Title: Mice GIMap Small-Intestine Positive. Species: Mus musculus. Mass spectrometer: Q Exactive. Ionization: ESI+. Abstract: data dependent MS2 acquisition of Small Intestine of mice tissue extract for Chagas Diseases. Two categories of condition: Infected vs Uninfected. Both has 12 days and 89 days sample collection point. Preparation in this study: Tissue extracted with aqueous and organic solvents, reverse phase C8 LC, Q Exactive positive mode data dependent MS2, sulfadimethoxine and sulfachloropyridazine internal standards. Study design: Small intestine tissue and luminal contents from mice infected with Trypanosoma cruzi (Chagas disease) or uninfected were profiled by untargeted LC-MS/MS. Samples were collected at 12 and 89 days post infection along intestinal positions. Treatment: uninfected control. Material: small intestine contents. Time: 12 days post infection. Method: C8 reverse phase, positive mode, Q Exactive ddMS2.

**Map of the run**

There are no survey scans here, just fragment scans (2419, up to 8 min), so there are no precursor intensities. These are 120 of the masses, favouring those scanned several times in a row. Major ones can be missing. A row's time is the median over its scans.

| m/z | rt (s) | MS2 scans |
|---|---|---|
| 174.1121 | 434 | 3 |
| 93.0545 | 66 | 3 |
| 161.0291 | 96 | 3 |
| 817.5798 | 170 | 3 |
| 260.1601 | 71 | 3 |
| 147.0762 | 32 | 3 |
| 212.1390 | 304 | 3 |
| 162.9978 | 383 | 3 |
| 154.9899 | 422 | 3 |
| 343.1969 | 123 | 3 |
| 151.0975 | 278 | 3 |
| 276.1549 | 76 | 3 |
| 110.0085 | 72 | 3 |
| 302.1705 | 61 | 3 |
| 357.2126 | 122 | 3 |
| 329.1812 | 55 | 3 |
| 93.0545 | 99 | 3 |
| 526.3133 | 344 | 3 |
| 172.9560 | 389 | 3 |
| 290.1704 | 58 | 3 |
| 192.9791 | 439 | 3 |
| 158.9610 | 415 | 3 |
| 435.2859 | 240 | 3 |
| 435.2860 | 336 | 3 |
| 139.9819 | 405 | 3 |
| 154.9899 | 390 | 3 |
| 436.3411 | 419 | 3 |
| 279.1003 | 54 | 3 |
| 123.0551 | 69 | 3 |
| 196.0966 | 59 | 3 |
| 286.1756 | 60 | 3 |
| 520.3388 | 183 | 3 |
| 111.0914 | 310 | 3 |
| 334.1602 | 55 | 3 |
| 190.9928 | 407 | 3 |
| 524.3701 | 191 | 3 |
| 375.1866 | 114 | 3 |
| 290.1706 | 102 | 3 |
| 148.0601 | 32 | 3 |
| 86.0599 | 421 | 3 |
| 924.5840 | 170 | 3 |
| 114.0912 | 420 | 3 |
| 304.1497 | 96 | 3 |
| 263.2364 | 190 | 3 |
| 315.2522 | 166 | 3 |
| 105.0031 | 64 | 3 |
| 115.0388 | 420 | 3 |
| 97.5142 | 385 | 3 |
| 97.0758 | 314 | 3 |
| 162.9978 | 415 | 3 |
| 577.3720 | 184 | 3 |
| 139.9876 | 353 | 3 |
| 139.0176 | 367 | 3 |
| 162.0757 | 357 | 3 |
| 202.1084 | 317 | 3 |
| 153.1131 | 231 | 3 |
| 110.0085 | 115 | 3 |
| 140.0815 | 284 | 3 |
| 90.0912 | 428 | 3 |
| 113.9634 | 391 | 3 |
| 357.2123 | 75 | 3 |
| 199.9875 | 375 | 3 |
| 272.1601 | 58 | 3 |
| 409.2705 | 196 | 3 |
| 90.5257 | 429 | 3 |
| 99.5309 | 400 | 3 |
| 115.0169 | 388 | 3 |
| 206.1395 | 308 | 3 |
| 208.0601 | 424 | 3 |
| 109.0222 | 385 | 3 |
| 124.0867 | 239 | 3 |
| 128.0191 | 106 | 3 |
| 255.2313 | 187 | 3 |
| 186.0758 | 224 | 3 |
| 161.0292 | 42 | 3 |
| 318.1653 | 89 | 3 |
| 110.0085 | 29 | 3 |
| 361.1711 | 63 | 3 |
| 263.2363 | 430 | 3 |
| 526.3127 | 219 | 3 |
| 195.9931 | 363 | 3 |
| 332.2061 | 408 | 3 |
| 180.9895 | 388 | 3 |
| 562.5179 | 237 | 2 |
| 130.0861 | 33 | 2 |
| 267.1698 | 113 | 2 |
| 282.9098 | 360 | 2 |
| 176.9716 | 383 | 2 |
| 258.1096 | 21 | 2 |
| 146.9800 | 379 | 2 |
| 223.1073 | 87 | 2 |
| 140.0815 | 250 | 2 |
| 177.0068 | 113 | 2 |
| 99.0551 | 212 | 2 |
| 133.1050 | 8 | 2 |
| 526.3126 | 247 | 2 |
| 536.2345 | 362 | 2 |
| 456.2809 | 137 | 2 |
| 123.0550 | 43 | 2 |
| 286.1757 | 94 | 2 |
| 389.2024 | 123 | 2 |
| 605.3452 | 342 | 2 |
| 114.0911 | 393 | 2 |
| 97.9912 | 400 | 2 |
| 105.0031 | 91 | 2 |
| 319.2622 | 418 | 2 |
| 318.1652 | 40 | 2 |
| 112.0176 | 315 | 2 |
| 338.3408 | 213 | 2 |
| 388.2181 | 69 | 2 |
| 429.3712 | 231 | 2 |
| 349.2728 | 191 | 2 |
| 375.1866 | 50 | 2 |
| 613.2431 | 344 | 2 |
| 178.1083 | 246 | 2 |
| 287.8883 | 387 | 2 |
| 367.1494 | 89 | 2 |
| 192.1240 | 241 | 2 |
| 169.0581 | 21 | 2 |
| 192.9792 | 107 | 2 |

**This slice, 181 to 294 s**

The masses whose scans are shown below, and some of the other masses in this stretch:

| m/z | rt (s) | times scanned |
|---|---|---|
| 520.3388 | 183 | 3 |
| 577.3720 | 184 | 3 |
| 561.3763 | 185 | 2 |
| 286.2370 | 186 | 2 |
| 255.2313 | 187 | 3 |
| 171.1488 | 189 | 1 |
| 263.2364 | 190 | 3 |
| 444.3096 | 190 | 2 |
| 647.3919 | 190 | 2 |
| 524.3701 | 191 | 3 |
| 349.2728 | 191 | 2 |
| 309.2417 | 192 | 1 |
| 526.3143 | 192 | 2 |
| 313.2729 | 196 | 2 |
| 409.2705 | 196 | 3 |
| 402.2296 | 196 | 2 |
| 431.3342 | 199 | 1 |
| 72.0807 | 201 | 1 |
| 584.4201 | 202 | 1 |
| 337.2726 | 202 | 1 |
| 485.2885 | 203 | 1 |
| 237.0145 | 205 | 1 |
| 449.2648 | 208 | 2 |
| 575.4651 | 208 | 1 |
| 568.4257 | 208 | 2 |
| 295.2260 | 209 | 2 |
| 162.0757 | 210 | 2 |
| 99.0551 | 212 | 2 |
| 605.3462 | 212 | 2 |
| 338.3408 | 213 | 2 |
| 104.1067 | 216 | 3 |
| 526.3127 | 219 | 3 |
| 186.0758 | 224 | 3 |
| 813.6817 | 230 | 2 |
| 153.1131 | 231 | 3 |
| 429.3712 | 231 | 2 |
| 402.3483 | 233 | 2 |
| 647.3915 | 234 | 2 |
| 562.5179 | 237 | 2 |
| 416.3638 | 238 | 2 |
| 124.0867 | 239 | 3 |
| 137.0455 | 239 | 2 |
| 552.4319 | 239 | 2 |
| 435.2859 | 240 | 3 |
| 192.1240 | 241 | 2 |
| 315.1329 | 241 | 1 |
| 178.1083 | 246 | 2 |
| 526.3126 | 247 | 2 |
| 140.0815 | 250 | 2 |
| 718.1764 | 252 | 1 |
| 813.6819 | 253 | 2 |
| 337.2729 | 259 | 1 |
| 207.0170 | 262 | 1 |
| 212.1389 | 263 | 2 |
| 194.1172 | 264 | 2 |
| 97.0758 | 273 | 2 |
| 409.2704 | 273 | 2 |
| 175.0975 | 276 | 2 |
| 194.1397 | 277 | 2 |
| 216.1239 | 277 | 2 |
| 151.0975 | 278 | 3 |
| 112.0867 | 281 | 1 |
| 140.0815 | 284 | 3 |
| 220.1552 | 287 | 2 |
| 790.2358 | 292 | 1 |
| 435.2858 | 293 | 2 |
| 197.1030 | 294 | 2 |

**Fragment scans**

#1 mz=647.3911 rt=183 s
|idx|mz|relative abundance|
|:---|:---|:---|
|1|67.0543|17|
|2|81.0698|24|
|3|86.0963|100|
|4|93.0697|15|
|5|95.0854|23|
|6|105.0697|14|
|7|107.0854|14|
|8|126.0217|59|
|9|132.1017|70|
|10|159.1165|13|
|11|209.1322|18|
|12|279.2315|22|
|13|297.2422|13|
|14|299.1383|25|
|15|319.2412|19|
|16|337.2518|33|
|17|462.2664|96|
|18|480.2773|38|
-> By mass alone: 159.1165 C12H15+, 132.1017 C6H14NO2+, 107.0854 C8H11+, 105.0697 C8H9+, 95.0854 C7H11+, 93.0697 C7H9+, 86.0963 C5H12N+, 81.0698 C6H9+, 67.0543 C5H7+.

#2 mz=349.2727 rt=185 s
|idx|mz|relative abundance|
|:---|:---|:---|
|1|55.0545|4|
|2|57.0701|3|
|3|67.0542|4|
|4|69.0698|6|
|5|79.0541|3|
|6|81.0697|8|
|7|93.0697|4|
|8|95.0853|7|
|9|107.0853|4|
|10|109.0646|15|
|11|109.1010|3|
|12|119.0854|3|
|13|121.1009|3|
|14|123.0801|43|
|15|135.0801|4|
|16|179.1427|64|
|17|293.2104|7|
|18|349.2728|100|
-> Tentatively 12,15-Epoxy-13,14-dimethyleicosa-10,12,14-trienoic acid, CCCCCc1oc(C=CCCCCCCCCC(=O)O)c(C)c1C or a related isomer (C22H36O3, [M+H]+). (p = 0.55). Likely class: Fatty Acyls.
Peak formulas, by exact mass: 55.0545 = C4H7+; 57.0701 = C4H9+; 67.0542 = C5H7+; 69.0698 = C5H9+; 79.0541 = C6H7+; 81.0697 = C6H9+; 93.0697 = C7H9+; 95.0853 = C7H11+; 107.0853 = C8H11+; 109.0646 = C7H9O+; 109.1010 = C8H13+; 119.0854 = C9H11+; 121.1009 = C9H13+; 123.0801 = C8H11O+; 135.0801 = C9H11O+; 179.1427 = C12H19O+; 293.2104 = C18H29O3+ loss of C4H8; 349.2728 = precursor

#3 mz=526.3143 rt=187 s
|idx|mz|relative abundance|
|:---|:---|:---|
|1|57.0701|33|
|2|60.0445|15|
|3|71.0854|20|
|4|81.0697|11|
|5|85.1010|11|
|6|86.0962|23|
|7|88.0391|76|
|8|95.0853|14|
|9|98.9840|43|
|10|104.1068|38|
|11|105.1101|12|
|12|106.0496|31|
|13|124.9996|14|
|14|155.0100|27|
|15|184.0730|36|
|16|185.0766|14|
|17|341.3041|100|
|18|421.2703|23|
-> A weak lead: LPS 18:0, C24H48NO9P, [M+H]+. (p = 0.67).
Peak formulas, by exact mass: 57.0701 = C4H9+; 60.0445 = C2H6NO+; 71.0854 = C5H11+; 81.0697 = C6H9+; 85.1010 = C6H13+; 86.0962 = C5H12N+; 88.0391 = C3H6NO2+; 95.0853 = C7H11+; 98.9840 = H4O4P+; 104.1068 = C5H14NO+; 106.0496 = C3H8NO3+; 124.9996 = C2H6O4P+; 155.0100 = C3H8O5P+; 184.0730 = C5H15NO4P+; 341.3041 = C21H41O3+; 421.2703 = C21H42O6P+

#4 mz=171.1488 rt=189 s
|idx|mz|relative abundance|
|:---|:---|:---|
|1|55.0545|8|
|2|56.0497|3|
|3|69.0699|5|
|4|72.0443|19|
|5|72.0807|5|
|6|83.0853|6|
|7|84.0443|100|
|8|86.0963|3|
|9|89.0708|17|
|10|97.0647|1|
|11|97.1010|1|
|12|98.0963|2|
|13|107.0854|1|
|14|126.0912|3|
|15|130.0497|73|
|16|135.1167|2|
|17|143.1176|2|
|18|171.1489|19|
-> Ion C9H19N2O+, likely [M+H]+ of C9H18N2O; structure open. (p = 0.78).
Peak formulas, by exact mass: 55.0545 = C4H7+; 69.0699 = C5H9+; 72.0443 = C3H6NO+ loss of C6H13N; 72.0807 = C4H10N+ loss of C5H9NO; 83.0853 = C6H11+ loss of C3H8N2O; 84.0443 = C4H6NO+ loss of C5H13N; 89.0708 = C3H9N2O+ loss of C6H10; 171.1489 = precursor

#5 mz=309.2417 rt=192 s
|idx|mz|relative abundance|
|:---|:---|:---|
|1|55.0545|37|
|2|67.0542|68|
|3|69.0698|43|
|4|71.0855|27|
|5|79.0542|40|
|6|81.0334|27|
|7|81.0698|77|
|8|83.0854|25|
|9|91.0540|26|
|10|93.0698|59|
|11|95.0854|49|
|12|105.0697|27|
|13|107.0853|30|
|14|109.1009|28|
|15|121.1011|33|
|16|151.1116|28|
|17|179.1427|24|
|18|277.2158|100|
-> A weak lead: FA 18:3;O methyl ester, C19H32O3, [M+H]+. (p = 0.63).
Peak formulas, by exact mass: 55.0545 = C4H7+; 67.0542 = C5H7+; 69.0698 = C5H9+; 71.0855 = C5H11+; 79.0542 = C6H7+; 81.0334 = C5H5O+; 81.0698 = C6H9+; 83.0854 = C6H11+; 91.0540 = C7H7+; 93.0698 = C7H9+; 95.0854 = C7H11+; 105.0697 = C8H9+; 107.0853 = C8H11+; 109.1009 = C8H13+; 121.1011 = C9H13+; 151.1116 = C10H15O+; 179.1427 = C12H19O+; 277.2158 = C18H29O2+ loss of CH4O

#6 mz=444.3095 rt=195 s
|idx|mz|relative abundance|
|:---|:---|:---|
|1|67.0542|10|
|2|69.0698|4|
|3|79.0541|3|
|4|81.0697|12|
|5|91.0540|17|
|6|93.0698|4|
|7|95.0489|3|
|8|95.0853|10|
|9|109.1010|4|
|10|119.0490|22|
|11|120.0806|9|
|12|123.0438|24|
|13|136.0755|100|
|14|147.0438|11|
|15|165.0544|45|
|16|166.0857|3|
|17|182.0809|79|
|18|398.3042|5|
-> A weak lead: FA 18:2 amide of tyrosine, C27H41NO4, [M+H]+. (p = 0.59).
Peak formulas, by exact mass: 67.0542 = C5H7+; 81.0697 = C6H9+; 91.0540 = C7H7+; 93.0698 = C7H9+; 95.0853 = C7H11+; 119.0490 = C8H7O+; 120.0806 = C8H10N+; 123.0438 = C7H7O2+; 136.0755 = C8H10NO+; 147.0438 = C9H7O2+; 165.0544 = C9H9O3+; 182.0809 = C9H12NO3+; 398.3042 = C26H40NO2+ loss of CH2O2

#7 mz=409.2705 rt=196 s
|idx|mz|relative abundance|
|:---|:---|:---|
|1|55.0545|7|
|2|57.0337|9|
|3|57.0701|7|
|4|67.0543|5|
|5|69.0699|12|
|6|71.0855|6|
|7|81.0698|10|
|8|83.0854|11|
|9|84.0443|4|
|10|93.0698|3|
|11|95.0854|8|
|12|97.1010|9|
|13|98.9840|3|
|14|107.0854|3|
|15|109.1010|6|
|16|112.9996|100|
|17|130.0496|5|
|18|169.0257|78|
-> Ion C20H42O6P+, likely [M+H]+ of C20H41O6P; structure open. (p = 0.89).
Peak formulas, by exact mass: 55.0545 = C4H7+; 57.0337 = C3H5O+; 57.0701 = C4H9+; 67.0543 = C5H7+; 69.0699 = C5H9+; 71.0855 = C5H11+; 81.0698 = C6H9+; 83.0854 = C6H11+; 95.0854 = C7H11+; 97.1010 = C7H13+; 109.1010 = C8H13+; 112.9996 = CH6O4P+; 169.0257 = C4H10O5P+
Chance of each structure for C20H41O6P [M+H]+: CCCCCCCCCCCCCCCC1OCC(COP(=O)(O)OC)O1 (in silico): 0.19; something else: 0.81

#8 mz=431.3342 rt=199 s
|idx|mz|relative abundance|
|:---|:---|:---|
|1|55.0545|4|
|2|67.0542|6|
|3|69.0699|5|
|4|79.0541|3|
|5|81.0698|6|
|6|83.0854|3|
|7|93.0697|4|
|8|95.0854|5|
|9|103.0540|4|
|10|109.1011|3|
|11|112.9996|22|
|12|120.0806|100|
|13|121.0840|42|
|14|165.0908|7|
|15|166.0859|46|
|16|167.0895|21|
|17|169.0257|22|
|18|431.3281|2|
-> By mass alone: 165.0908 C10H13O2+, 120.0806 C8H10N+, 95.0854 C7H11+, 81.0698 C6H9+, 67.0542 C5H7+.

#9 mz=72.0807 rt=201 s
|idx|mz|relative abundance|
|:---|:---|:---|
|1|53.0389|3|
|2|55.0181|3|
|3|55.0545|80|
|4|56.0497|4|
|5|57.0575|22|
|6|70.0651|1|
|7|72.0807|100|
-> Ion formula C4H10N+; adduct and structure open. (p = 1.00).
Peak formulas, by exact mass: 55.0545 = C4H7+ loss of NH3; 56.0497 = C3H6N+ loss of CH4; 72.0807 = precursor

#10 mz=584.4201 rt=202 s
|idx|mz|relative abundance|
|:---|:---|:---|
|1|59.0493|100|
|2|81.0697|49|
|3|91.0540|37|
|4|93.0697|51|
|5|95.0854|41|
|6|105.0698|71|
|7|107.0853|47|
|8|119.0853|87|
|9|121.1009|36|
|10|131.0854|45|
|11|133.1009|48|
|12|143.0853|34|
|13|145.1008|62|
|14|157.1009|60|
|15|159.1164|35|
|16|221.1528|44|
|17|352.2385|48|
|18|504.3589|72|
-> By mass alone: 159.1164 C12H15+, 157.1009 C12H13+, 145.1008 C11H13+, 143.0853 C11H11+, 133.1009 C10H13+, 131.0854 C10H11+, 121.1009 C9H13+, 119.0853 C9H11+, 107.0853 C8H11+, 105.0698 C8H9+, 95.0854 C7H11+, 93.0697 C7H9+, 91.0540 C7H7+, 81.0697 C6H9+, 59.0493 C3H7O+. Candidate ion formulas, none certain: C38H54N3O2+ 0.39.

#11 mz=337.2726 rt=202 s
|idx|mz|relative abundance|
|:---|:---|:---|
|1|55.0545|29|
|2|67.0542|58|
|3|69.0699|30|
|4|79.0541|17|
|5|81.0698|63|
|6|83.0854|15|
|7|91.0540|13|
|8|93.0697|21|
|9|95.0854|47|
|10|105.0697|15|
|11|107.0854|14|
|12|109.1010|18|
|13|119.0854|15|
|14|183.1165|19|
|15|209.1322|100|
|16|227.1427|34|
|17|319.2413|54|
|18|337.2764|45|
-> Ion formula C21H37O3+; adduct and structure open. (p = 0.92).
Peak formulas, by exact mass: 55.0545 = C4H7+; 67.0542 = C5H7+; 69.0699 = C5H9+; 79.0541 = C6H7+; 81.0698 = C6H9+; 83.0854 = C6H11+; 91.0540 = C7H7+; 93.0697 = C7H9+; 95.0854 = C7H11+; 105.0697 = C8H9+; 107.0854 = C8H11+; 109.1010 = C8H13+; 119.0854 = C9H11+; 183.1165 = C14H15+; 337.2764 = precursor

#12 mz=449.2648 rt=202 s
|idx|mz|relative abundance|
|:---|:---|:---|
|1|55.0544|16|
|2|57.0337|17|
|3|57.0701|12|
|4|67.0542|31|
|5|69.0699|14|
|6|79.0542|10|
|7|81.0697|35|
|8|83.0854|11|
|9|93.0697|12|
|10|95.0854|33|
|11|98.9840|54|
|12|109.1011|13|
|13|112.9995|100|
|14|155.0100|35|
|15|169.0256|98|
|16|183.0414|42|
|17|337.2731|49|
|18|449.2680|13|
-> Ion C22H42O7P+, likely [M+H]+ of C22H41O7P; structure open. (p = 0.82).
Peak formulas, by exact mass: 55.0544 = C4H7+; 57.0337 = C3H5O+; 57.0701 = C4H9+; 67.0542 = C5H7+; 69.0699 = C5H9+; 79.0542 = C6H7+; 81.0697 = C6H9+; 83.0854 = C6H11+; 93.0697 = C7H9+; 95.0854 = C7H11+; 98.9840 = H4O4P+; 109.1011 = C8H13+; 112.9995 = CH6O4P+; 155.0100 = C3H8O5P+; 169.0256 = C4H10O5P+; 183.0414 = C5H12O5P+; 337.2731 = C21H37O3+; 449.2680 = precursor
Chance of each structure for C22H41O7P [M+H]+: CCCCCC=CCC=CCCCCCCCC(=O)OCC(O)COP(=O)(O)OC: 0.44; CCCCCC=CCC=CCCCCCCCC(=O)OC(CO)COP(=O)(O)OC (in silico): 0.05; something else: 0.51

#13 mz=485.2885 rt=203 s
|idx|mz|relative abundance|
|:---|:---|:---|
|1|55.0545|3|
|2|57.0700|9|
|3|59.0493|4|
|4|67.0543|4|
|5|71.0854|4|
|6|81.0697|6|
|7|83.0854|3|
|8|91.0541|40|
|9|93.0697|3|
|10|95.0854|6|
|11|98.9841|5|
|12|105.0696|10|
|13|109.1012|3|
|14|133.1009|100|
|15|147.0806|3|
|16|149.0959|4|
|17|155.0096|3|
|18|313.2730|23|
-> Ion formula C22H46O9P+; adduct and structure open. (p = 0.99). Likely class: Glycerophospholipids.
Peak formulas, by exact mass: 57.0700 = C4H9+; 71.0854 = C5H11+; 81.0697 = C6H9+; 91.0541 = C7H7+; 95.0854 = C7H11+; 98.9841 = H4O4P+; 105.0696 = C8H9+; 133.1009 = C10H13+; 313.2730 = C19H37O3+

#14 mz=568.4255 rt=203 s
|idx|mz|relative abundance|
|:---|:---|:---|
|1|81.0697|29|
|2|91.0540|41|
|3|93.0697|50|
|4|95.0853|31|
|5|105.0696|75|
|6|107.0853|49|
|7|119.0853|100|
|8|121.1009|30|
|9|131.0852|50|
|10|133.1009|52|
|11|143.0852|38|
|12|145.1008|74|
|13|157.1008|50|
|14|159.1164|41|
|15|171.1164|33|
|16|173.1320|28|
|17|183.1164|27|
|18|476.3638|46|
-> By mass alone: 173.1320 C13H17+, 171.1164 C13H15+, 159.1164 C12H15+, 157.1008 C12H13+, 145.1008 C11H13+, 143.0852 C11H11+, 133.1009 C10H13+, 131.0852 C10H11+, 121.1009 C9H13+, 119.0853 C9H11+, 107.0853 C8H11+, 105.0696 C8H9+, 95.0853 C7H11+, 93.0697 C7H9+, 91.0540 C7H7+, 81.0697 C6H9+. Candidate ion formulas, none certain: C38H54N3O+ 0.15.

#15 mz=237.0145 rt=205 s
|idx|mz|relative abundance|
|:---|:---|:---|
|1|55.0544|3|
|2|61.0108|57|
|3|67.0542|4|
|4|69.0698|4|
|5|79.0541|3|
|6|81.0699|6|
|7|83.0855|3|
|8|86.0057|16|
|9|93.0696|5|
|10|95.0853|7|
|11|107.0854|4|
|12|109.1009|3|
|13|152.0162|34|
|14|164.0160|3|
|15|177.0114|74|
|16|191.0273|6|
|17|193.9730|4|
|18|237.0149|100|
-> Tentatively 2-(4,5-dihydro-1,3-thiazol-2-yl)-1,3-benzothiazol-6-ol, Oc1ccc2nc(C3=NCCS3)sc2c1 (C10H8N2OS2, [M+H]+). (p = 0.52). Likely class: Benzothiazoles.
Peak formulas, by exact mass: 61.0108 = C2H5S+; 86.0057 = C3H4NS+; 152.0162 = C7H6NOS+ loss of C3H3NS; 164.0160 = C8H6NOS+ loss of C2H3NS; 177.0114 = C8H5N2OS+ loss of C2H4S; 191.0273 = C9H7N2OS+ loss of CH2S; 237.0149 = precursor
Chance of each structure for C10H8N2OS2 [M+H]+: 2-(4,5-dihydro-1,3-thiazol-2-yl)-1,3-benzothiazol-6-ol, Oc1ccc2nc(C3=NCCS3)sc2c1: 0.52; 2-(4,5-dihydro-1,3-thiazol-2-yl)-1,2-benzothiazol-3-one, O=c1c2ccccc2sn1C1=NCCS1: 0.04; 2-(4,5-dihydro-1,3-thiazol-2-yl)-1,3-benzothiazol-4-ol, Oc1cccc2sc(C3=NCCS3)nc12: 0.04; something else: 0.40

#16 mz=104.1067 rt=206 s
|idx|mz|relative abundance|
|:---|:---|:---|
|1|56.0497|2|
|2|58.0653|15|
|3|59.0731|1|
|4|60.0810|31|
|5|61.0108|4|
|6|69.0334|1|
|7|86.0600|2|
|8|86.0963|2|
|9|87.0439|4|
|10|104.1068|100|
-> Tentatively Choline, C[N+](C)(C)CCO or a related isomer (C5H14NO, [M]+). (p = 0.67). Likely class: Organonitrogen compounds.
Peak formulas, by exact mass: 56.0497 = C3H6N+; 58.0653 = C3H8N+ loss of C2H6O; 60.0810 = C3H10N+ loss of C2H4O; 86.0963 = C5H12N+ loss of H2O; 104.1068 = precursor
Chance of each structure for C5H14NO [M]+: Choline, C[N+](C)(C)CCO: 0.47; something else: 0.53

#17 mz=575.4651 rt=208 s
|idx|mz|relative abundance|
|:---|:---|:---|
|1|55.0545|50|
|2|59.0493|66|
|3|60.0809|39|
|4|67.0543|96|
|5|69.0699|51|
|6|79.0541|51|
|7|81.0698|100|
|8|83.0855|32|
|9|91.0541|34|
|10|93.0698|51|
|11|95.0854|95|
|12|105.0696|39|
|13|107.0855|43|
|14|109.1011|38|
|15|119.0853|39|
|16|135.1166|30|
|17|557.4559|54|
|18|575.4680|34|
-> Ion formula probably C36H63O5+.
Peak formulas, by exact mass: 55.0545 = C4H7+; 59.0493 = C3H7O+; 67.0543 = C5H7+; 69.0699 = C5H9+; 79.0541 = C6H7+; 81.0698 = C6H9+; 83.0855 = C6H11+; 91.0541 = C7H7+; 93.0698 = C7H9+; 95.0854 = C7H11+; 105.0696 = C8H9+; 107.0855 = C8H11+; 109.1011 = C8H13+; 119.0853 = C9H11+; 135.1166 = C10H15+; 557.4559 = C36H61O4+ loss of H2O; 575.4680 = precursor

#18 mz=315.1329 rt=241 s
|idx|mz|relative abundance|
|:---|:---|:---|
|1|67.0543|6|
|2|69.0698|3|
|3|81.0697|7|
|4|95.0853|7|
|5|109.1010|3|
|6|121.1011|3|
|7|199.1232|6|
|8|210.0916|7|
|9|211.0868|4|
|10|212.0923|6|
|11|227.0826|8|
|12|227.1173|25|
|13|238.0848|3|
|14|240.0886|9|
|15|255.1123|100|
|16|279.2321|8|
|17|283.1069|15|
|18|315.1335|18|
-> Ion C17H19N2O4+, likely [M+H]+ of C17H18N2O4; structure open. (p = 0.81).
Peak formulas, by exact mass: 67.0543 = C5H7+; 81.0697 = C6H9+; 95.0853 = C7H11+; 199.1232 = C13H15N2+; 210.0916 = C14H12NO+; 212.0923 = C10H14NO4+; 227.1173 = C14H15N2O+ loss of C3H4O3; 255.1123 = C15H15N2O2+ loss of C2H4O2; 283.1069 = C16H15N2O3+ loss of CH4O; 315.1335 = precursor

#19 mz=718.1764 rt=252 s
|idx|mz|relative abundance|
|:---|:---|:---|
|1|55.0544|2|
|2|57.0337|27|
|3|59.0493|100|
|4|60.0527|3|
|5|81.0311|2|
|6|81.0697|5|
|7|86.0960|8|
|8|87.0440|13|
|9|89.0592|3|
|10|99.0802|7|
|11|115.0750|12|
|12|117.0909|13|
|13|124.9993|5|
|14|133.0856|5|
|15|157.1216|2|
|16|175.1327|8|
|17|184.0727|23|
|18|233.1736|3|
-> By mass alone: 117.0909 C6H13O2+, 115.0750 C6H11O2+, 99.0802 C6H11O+, 87.0440 C4H7O2+, 86.0960 C5H12N+, 59.0493 C3H7O+, 57.0337 C3H5O+. Candidate ion formulas, none certain: C36H32NO15+ 0.22.

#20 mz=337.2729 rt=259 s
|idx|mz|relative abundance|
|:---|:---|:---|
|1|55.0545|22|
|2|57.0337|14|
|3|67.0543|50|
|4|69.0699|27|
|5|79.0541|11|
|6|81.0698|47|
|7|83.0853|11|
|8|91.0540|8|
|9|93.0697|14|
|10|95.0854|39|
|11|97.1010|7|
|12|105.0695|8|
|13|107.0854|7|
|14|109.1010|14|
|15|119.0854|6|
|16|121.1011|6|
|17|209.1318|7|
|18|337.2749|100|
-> Ion formula C21H37O3+; adduct and structure open. (p = 1.00).
Peak formulas, by exact mass: 55.0545 = C4H7+; 57.0337 = C3H5O+; 67.0543 = C5H7+; 69.0699 = C5H9+; 79.0541 = C6H7+; 81.0698 = C6H9+; 83.0853 = C6H11+; 91.0540 = C7H7+; 93.0697 = C7H9+; 95.0854 = C7H11+; 97.1010 = C7H13+; 105.0695 = C8H9+; 107.0854 = C8H11+; 109.1010 = C8H13+; 119.0854 = C9H11+; 121.1011 = C9H13+; 337.2749 = precursor

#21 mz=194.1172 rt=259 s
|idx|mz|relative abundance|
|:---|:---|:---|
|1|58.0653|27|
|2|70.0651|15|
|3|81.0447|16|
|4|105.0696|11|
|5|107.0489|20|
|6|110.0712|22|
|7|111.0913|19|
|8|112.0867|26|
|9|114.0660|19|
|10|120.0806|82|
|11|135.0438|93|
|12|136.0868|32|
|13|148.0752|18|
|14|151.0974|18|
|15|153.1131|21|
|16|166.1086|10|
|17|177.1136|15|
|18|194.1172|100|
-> Ion formula C11H16NO2+; adduct and structure open. (p = 0.91).
Peak formulas, by exact mass: 58.0653 = C3H8N+; 70.0651 = C4H8N+; 105.0696 = C8H9+ loss of C3H7NO2; 107.0489 = C7H7O+ loss of C4H9NO; 120.0806 = C8H10N+ loss of C3H6O2; 135.0438 = C8H7O2+ loss of C3H9N; 148.0752 = C9H10NO+ loss of C2H6O; 194.1172 = precursor

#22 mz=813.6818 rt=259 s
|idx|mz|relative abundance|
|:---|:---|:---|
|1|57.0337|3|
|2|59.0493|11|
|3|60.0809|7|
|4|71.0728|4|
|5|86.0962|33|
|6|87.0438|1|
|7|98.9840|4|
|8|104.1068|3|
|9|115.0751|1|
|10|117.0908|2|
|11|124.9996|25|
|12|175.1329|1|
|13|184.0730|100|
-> Lipid: SM 42:2;O2 (C47H93N2O6P, [M+H]+).
Peak formulas, by exact mass: 59.0493 = C3H7O+; 60.0809 = C3H10N+; 86.0962 = C5H12N+; 124.9996 = C2H6O4P+; 184.0730 = C5H15NO4P+

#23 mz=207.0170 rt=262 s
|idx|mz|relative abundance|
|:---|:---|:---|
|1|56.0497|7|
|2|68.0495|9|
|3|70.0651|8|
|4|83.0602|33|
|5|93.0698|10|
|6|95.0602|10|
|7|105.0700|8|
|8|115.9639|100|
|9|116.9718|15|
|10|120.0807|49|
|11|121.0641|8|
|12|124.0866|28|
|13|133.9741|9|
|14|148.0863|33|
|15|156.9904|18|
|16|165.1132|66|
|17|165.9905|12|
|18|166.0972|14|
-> By mass alone: 95.0602 C5H7N2+, 83.0602 C4H7N2+, 70.0651 C4H8N+, 68.0495 C4H6N+, 56.0497 C3H6N+.

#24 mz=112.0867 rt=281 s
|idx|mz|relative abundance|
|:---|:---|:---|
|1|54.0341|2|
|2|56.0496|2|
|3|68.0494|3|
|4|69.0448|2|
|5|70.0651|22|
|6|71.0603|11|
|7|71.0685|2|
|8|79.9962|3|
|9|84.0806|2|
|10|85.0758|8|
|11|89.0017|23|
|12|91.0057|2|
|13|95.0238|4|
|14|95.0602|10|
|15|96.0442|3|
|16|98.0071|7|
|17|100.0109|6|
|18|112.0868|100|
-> Ion formula C5H10N3+; adduct and structure open. (p = 1.00). Likely class: Azoles.
Peak formulas, by exact mass: 54.0341 = C3H4N+ loss of C2H6N2; 56.0496 = C3H6N+ loss of C2H4N2; 68.0494 = C4H6N+ loss of CH4N2; 69.0448 = C3H5N2+ loss of C2H5N; 70.0651 = C4H8N+ loss of CH2N2; 71.0603 = C3H7N2+ loss of C2H3N; 85.0758 = C4H9N2+ loss of HCN; 95.0602 = C5H7N2+ loss of NH3; 112.0868 = precursor

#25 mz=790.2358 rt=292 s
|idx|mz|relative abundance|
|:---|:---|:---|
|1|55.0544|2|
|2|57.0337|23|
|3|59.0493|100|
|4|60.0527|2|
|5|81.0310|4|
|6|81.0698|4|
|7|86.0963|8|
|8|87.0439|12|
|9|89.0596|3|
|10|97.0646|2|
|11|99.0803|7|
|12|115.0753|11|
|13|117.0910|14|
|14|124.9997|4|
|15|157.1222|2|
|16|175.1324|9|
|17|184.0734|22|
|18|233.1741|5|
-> Ion formula probably C37H44NO16S+. (p = 0.54).
Peak formulas, by exact mass: 57.0337 = C3H5O+; 59.0493 = C3H7O+; 81.0698 = C6H9+; 86.0963 = C5H12N+; 87.0439 = C4H7O2+; 99.0803 = C6H11O+; 115.0753 = C6H11O2+; 117.0910 = C6H13O2+; 175.1324 = C9H19O3+; 233.1741 = C12H25O4+

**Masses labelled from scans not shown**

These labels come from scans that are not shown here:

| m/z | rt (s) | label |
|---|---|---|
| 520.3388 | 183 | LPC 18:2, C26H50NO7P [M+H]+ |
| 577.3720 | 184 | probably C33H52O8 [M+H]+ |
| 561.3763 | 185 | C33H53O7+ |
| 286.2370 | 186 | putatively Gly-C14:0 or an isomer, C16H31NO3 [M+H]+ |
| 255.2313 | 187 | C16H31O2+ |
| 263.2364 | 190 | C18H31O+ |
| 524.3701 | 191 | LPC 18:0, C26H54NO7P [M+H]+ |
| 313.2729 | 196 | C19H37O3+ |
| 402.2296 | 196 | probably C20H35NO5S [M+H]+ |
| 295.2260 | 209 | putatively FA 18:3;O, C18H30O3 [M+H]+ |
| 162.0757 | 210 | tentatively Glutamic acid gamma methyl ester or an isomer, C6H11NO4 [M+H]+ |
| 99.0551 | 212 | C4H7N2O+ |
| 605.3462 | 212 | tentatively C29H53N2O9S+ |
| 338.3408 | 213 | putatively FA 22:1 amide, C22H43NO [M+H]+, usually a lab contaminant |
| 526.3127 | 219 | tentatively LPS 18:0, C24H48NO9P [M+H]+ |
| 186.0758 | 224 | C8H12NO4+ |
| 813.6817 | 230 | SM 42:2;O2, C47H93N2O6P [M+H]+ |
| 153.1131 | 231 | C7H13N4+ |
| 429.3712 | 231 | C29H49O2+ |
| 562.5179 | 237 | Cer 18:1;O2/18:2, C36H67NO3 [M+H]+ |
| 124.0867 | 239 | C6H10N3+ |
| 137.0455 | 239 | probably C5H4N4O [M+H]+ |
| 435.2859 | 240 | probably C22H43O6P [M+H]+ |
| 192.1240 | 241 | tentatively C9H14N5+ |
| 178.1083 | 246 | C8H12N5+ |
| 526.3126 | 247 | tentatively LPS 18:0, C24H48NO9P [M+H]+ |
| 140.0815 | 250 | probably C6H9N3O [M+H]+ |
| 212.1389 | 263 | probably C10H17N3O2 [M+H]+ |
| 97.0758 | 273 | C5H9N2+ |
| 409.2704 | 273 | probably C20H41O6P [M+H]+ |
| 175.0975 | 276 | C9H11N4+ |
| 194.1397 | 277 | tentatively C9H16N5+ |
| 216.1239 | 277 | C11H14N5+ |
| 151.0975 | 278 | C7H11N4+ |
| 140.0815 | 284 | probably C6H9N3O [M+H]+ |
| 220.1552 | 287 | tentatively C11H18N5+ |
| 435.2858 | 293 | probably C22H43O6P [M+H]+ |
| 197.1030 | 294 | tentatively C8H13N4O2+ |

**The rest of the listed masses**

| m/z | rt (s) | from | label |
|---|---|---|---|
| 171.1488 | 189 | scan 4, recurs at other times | probably C9H18N2O [M+H]+ (perhaps background, or a peak's tail) |
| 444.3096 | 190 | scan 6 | tentatively FA 18:2 amide of tyrosine, C27H41NO4 [M+H]+ |
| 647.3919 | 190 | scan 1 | no label |
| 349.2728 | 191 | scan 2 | tentatively 12,15-Epoxy-13,14-dimethyleicosa-10,12,14-trienoic acid or an isomer, C22H36O3 [M+H]+ |
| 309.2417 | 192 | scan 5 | tentatively FA 18:3;O methyl ester, C19H32O3 [M+H]+ |
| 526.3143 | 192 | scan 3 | tentatively LPS 18:0, C24H48NO9P [M+H]+ |
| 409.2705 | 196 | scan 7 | probably C20H41O6P [M+H]+ |
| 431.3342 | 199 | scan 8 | no label |
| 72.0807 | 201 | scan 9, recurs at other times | C4H10N+ (perhaps background, or a peak's tail) |
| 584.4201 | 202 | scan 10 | no label |
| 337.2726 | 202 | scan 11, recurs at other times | C21H37O3+ (perhaps background, or a peak's tail) |
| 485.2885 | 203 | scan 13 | C22H46O9P+ |
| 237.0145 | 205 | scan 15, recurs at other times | tentatively 2-(4,5-dihydro-1,3-thiazol-2-yl)-1,3-benzothiazol-6-ol, C10H8N2OS2 [M+H]+ (perhaps background, or a peak's tail) |
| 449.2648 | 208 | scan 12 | probably C22H41O7P [M+H]+ |
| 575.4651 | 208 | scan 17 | tentatively C36H63O5+ |
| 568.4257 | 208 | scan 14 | no label |
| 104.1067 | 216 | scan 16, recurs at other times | tentatively Choline or an isomer, C5H14NO [M]+ (perhaps background, or a peak's tail) |
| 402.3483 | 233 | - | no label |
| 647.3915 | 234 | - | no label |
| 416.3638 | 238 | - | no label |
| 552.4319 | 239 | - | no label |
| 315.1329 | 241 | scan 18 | probably C17H18N2O4 [M+H]+ |
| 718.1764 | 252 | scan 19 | no label |
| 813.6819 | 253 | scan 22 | SM 42:2;O2, C47H93N2O6P [M+H]+ |
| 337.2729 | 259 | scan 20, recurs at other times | C21H37O3+ (perhaps background, or a peak's tail) |
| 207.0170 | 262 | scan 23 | no label |
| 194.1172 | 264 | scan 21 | C11H16NO2+ |
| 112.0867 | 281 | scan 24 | C5H10N3+ |
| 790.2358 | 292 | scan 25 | tentatively C37H44NO16S+ |